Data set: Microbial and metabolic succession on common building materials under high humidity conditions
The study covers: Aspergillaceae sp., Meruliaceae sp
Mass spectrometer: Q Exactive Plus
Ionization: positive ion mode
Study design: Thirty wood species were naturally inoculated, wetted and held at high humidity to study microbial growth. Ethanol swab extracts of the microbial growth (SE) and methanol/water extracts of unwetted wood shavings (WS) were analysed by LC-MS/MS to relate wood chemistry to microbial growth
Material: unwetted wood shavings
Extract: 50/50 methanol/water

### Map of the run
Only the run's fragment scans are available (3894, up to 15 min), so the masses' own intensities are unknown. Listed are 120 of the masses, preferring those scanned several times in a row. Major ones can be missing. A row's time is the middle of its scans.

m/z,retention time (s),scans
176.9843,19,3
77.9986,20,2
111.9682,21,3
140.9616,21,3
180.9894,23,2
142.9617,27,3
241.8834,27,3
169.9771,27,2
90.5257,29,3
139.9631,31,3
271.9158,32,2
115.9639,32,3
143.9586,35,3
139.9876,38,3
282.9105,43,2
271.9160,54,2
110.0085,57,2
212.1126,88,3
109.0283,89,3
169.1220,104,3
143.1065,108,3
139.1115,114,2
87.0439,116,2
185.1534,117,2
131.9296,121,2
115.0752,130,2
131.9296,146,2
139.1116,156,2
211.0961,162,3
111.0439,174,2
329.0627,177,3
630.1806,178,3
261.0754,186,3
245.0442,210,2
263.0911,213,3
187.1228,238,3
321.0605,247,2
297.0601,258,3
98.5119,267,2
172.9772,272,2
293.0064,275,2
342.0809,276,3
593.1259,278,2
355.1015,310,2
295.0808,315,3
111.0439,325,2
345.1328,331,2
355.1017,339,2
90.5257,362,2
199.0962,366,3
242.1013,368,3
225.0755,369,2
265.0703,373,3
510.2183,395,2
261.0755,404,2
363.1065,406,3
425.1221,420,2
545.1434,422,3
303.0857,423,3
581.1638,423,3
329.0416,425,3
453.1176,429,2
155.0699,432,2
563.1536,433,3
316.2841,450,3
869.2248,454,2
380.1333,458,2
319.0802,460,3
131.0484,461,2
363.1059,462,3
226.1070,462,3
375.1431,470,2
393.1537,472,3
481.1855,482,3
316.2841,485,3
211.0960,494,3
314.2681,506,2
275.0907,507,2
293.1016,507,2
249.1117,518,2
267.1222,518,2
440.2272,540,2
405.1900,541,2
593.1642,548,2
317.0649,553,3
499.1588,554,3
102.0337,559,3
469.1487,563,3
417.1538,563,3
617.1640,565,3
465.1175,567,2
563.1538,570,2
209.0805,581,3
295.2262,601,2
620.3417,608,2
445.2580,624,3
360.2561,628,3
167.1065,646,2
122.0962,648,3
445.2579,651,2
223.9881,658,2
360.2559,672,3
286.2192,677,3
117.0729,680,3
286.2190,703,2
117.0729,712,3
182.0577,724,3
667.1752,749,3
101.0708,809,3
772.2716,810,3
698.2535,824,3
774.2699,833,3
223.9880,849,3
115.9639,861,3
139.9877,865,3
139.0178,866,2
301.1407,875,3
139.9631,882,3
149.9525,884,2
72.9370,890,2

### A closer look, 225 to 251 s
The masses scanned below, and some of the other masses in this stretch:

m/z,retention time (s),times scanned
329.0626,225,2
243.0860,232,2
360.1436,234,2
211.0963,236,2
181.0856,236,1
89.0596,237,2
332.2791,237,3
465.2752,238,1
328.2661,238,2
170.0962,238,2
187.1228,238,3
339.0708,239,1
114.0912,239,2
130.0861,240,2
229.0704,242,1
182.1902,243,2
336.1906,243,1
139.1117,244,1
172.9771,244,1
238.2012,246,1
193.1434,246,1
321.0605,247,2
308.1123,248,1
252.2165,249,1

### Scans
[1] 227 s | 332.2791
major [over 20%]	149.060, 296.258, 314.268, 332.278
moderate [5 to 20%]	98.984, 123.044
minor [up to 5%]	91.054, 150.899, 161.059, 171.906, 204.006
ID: Likely formula C18H37NO4 ([M+H]+, ion C18H38NO4+).
Peak formulas, by exact mass: 91.054 = C7H7+ | 123.044 = C7H7O2+ | 296.258 = C18H34NO2+ loss of 2 H2O | 314.268 = C18H36NO3+ loss of H2O | 332.278 = precursor

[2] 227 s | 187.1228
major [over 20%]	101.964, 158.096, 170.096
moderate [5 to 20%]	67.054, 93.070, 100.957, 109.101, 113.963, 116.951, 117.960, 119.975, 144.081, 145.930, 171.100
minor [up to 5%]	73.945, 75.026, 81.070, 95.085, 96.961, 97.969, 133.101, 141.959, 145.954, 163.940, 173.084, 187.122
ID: Likely formula C12H14N2 ([M+H]+, ion C12H15N2+).
Peak formulas, by exact mass: 67.054 = C5H7+ | 81.070 = C6H9+ | 93.070 = C7H9+ loss of C5H6N2 | 95.085 = C7H11+ loss of C5H4N2 | 109.101 = C8H13+ loss of C4H2N2 | 133.101 = C10H13+ loss of C2H2N2 | 144.081 = C10H10N+ loss of C2H5N | 158.096 = C11H12N+ loss of CH3N | 170.096 = C12H12N+ loss of NH3 | 187.122 = precursor

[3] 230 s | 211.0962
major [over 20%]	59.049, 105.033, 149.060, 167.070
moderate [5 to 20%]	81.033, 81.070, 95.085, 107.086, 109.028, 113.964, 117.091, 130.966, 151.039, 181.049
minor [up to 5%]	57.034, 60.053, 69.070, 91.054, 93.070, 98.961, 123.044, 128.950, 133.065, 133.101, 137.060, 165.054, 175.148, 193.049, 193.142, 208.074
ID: Likely formula C11H14O4 ([M+H]+, ion C11H15O4+).
Peak formulas, by exact mass: 59.049 = C3H7O+ | 81.033 = C5H5O+ | 81.070 = C6H9+ | 91.054 = C7H7+ | 95.085 = C7H11+ | 105.033 = C7H5O+ | 107.086 = C8H11+ | 109.028 = C6H5O2+ | 149.060 = C9H9O2+ loss of C2H6O2 | 151.039 = C8H7O3+ loss of C3H8O | 165.054 = C9H9O3+ loss of C2H6O | 167.070 = C9H11O3+ loss of C2H4O | 181.049 = C9H9O4+ loss of C2H6

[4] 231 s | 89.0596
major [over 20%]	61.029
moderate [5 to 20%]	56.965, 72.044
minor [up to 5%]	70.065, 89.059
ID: Tentatively Ethyl acetate, CCOC(C)=O or a related isomer (C4H8O2, [M+H]+).
Candidates for C4H8O2 [M+H]+, with the chance of each: 42% Ethyl acetate, CCOC(C)=O | 58% other
Peak formulas, by exact mass: 61.029 = C2H5O2+ loss of C2H4 | 89.059 = precursor

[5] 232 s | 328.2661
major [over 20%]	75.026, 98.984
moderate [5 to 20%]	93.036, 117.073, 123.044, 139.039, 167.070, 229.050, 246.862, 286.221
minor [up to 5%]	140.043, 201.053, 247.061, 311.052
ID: Low-mass fragments fit 123.044 C7H7O2+.

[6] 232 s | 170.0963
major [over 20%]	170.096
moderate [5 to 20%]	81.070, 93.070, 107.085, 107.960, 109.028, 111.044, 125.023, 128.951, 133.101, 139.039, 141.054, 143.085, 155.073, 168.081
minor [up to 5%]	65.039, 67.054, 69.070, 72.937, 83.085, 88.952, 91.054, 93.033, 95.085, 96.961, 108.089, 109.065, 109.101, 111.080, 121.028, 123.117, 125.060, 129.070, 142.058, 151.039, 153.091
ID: Comes out with scan 2, and the two masses fit one molecule, C12H14N2, as [M+H]+ there and [M+H-NH3]+ here. The ion is then C12H12N+.

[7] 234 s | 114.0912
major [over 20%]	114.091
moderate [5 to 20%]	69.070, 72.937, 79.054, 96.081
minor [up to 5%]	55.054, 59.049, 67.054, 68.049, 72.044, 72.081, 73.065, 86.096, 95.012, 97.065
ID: Tentatively Caprolactam, OC1=NCCCCC1 (C6H11NO, [M+H]+).
Candidates, with the chance of each: 65% Caprolactam, OC1=NCCCCC1 as [M+H]+ | 4% Aminocaproic acid, NCCCCCC(=O)O as [M+H-H2O]+ | 31% other
Peak formulas, by exact mass: 55.054 = C4H7+ loss of C2H5NO | 59.049 = C3H7O+ loss of C3H5N | 67.054 = C5H7+ loss of CH5NO | 68.049 = C4H6N+ loss of C2H6O | 69.070 = C5H9+ loss of CH3NO | 72.044 = C3H6NO+ loss of C3H6 | 72.081 = C4H10N+ loss of C2H2O | 73.065 = C4H9O+ loss of C2H3N | 79.054 = C6H7+ loss of H2O + NH3 | 86.096 = C5H12N+ loss of CO | 96.081 = C6H10N+ loss of H2O | 97.065 = C6H9O+ loss of NH3 | 114.091 = precursor

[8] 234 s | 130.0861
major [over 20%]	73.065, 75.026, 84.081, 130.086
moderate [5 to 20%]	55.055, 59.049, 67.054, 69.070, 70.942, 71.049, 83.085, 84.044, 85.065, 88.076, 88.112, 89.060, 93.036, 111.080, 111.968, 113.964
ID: Likely formula C6H11NO2 ([M+H]+, ion C6H12NO2+).
Peak formulas, by exact mass: 55.055 = C4H7+ loss of C2H5NO2 | 59.049 = C3H7O+ loss of C3H5NO | 67.054 = C5H7+ loss of CH5NO2 | 69.070 = C5H9+ loss of CH3NO2 | 71.049 = C4H7O+ loss of C2H5NO | 73.065 = C4H9O+ loss of C2H3NO | 84.044 = C4H6NO+ loss of C2H6O | 84.081 = C5H10N+ loss of CH2O2 | 85.065 = C5H9O+ loss of CH3NO | 88.076 = C4H10NO+ loss of C2H2O | 89.060 = C4H9O2+ loss of C2H3N | 130.086 = precursor

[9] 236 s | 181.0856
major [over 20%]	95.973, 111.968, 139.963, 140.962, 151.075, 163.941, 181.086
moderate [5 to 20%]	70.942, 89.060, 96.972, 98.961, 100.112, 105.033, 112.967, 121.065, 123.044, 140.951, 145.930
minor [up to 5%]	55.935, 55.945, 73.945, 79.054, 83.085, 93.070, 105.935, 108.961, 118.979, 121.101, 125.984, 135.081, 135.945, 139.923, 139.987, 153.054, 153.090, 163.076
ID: Likely formula C10H12O3 ([M+H]+, ion C10H13O3+). Some main peaks are unassigned, so the spectrum may be mixed.

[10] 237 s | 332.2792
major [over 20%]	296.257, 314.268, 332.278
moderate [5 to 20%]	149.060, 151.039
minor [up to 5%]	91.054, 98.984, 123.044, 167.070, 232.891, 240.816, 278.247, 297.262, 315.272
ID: Likely formula C18H37NO4 ([M+H]+, ion C18H38NO4+).
Peak formulas, by exact mass: 123.044 = C7H7O2+ | 278.247 = C18H32NO+ loss of 3 H2O | 296.257 = C18H34NO2+ loss of 2 H2O | 314.268 = C18H36NO3+ loss of H2O | 332.278 = precursor

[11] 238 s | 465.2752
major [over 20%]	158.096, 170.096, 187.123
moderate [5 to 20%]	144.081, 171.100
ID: Low-mass fragments fit 170.096 C12H12N+, 158.096 C11H12N+, 144.081 C10H10N+. Ranked ion formulas (unconfirmed): C28H37N2O4+, score 0.08.

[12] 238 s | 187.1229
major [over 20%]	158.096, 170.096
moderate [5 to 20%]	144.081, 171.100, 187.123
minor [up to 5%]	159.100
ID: The ion is C12H15N2+.
Peak formulas, by exact mass: 144.081 = C10H10N+ loss of C2H5N | 158.096 = C11H12N+ loss of CH3N | 170.096 = C12H12N+ loss of NH3 | 187.123 = precursor

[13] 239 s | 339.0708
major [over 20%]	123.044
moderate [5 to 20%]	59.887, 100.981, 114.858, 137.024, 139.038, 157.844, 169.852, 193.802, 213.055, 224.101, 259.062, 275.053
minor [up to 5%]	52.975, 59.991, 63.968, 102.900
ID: Low-mass fragments fit 139.038 C7H7O3+, 123.044 C7H7O2+.

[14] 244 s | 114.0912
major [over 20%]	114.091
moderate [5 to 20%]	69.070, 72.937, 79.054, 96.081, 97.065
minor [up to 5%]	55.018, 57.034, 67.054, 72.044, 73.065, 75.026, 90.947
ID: The ion is C6H12NO+.
Peak formulas, by exact mass: 55.018 = C3H3O+ loss of C3H9N | 57.034 = C3H5O+ loss of C3H7N | 67.054 = C5H7+ loss of CH5NO | 69.070 = C5H9+ loss of CH3NO | 72.044 = C3H6NO+ loss of C3H6 | 73.065 = C4H9O+ loss of C2H3N | 79.054 = C6H7+ loss of H2O + NH3 | 96.081 = C6H10N+ loss of H2O | 97.065 = C6H9O+ loss of NH3 | 114.091 = precursor

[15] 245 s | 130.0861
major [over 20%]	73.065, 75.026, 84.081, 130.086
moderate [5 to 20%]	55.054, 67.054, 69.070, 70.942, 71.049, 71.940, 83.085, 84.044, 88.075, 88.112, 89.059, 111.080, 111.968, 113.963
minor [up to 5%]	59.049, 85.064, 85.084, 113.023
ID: Likely formula C6H11NO2 ([M+H]+, ion C6H12NO2+).
Peak formulas, by exact mass: 55.054 = C4H7+ loss of C2H5NO2 | 67.054 = C5H7+ loss of CH5NO2 | 69.070 = C5H9+ loss of CH3NO2 | 71.049 = C4H7O+ loss of C2H5NO | 73.065 = C4H9O+ loss of C2H3NO | 84.044 = C4H6NO+ loss of C2H6O | 84.081 = C5H10N+ loss of CH2O2 | 88.075 = C4H10NO+ loss of C2H2O | 89.059 = C4H9O2+ loss of C2H3N | 130.086 = precursor

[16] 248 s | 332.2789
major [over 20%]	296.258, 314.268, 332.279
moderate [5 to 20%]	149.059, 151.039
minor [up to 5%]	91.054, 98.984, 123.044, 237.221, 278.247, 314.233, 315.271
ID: Likely formula C18H37NO4 ([M+H]+, ion C18H38NO4+).
Peak formulas, by exact mass: 91.054 = C7H7+ | 278.247 = C18H32NO+ loss of 3 H2O | 296.258 = C18H34NO2+ loss of 2 H2O | 314.268 = C18H36NO3+ loss of H2O | 332.279 = precursor

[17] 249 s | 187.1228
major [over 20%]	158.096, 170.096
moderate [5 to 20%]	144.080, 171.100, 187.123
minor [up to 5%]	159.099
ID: Likely formula C12H14N2 ([M+H]+, ion C12H15N2+).
Peak formulas, by exact mass: 144.080 = C10H10N+ loss of C2H5N | 158.096 = C11H12N+ loss of CH3N | 170.096 = C12H12N+ loss of NH3 | 187.123 = precursor

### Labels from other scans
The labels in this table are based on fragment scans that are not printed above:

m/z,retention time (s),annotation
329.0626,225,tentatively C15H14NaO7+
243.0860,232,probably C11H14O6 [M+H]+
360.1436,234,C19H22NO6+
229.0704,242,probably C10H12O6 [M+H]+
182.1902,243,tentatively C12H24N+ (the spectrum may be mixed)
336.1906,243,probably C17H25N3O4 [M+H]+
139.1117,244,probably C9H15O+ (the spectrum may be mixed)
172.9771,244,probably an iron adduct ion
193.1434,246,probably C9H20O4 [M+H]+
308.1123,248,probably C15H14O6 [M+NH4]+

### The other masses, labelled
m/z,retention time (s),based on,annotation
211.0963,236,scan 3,probably C11H14O4 [M+H]+
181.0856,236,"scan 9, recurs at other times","probably C10H12O3 [M+H]+ (the spectrum may be mixed) (perhaps background, or a peak's tail)"
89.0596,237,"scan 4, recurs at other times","tentatively Ethyl acetate or an isomer, C4H8O2 [M+H]+, usually a lab contaminant (perhaps background, or a peak's tail)"
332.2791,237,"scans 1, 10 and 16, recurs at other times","probably C18H37NO4 [M+H]+ (perhaps background, or a peak's tail)"
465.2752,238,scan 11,unknown
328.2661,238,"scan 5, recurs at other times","unknown (perhaps background, or a peak's tail)"
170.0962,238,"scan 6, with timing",probably [M+H-NH3]+ of the molecule that gives 187.1228 (C12H14N2)
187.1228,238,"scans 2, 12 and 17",probably C12H14N2 [M+H]+
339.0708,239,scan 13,unknown
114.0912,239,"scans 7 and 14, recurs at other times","tentatively Caprolactam, C6H11NO [M+H]+, usually a lab contaminant (perhaps background, or a peak's tail)"
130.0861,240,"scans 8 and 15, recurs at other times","probably C6H11NO2 [M+H]+ (perhaps background, or a peak's tail)"
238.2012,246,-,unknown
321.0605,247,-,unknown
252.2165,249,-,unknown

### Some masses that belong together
- At 238 s, 2 masses probably come from one molecule, C12H14N2: 187.1228 [M+H]+ and 170.0962 [M+H-NH3]+.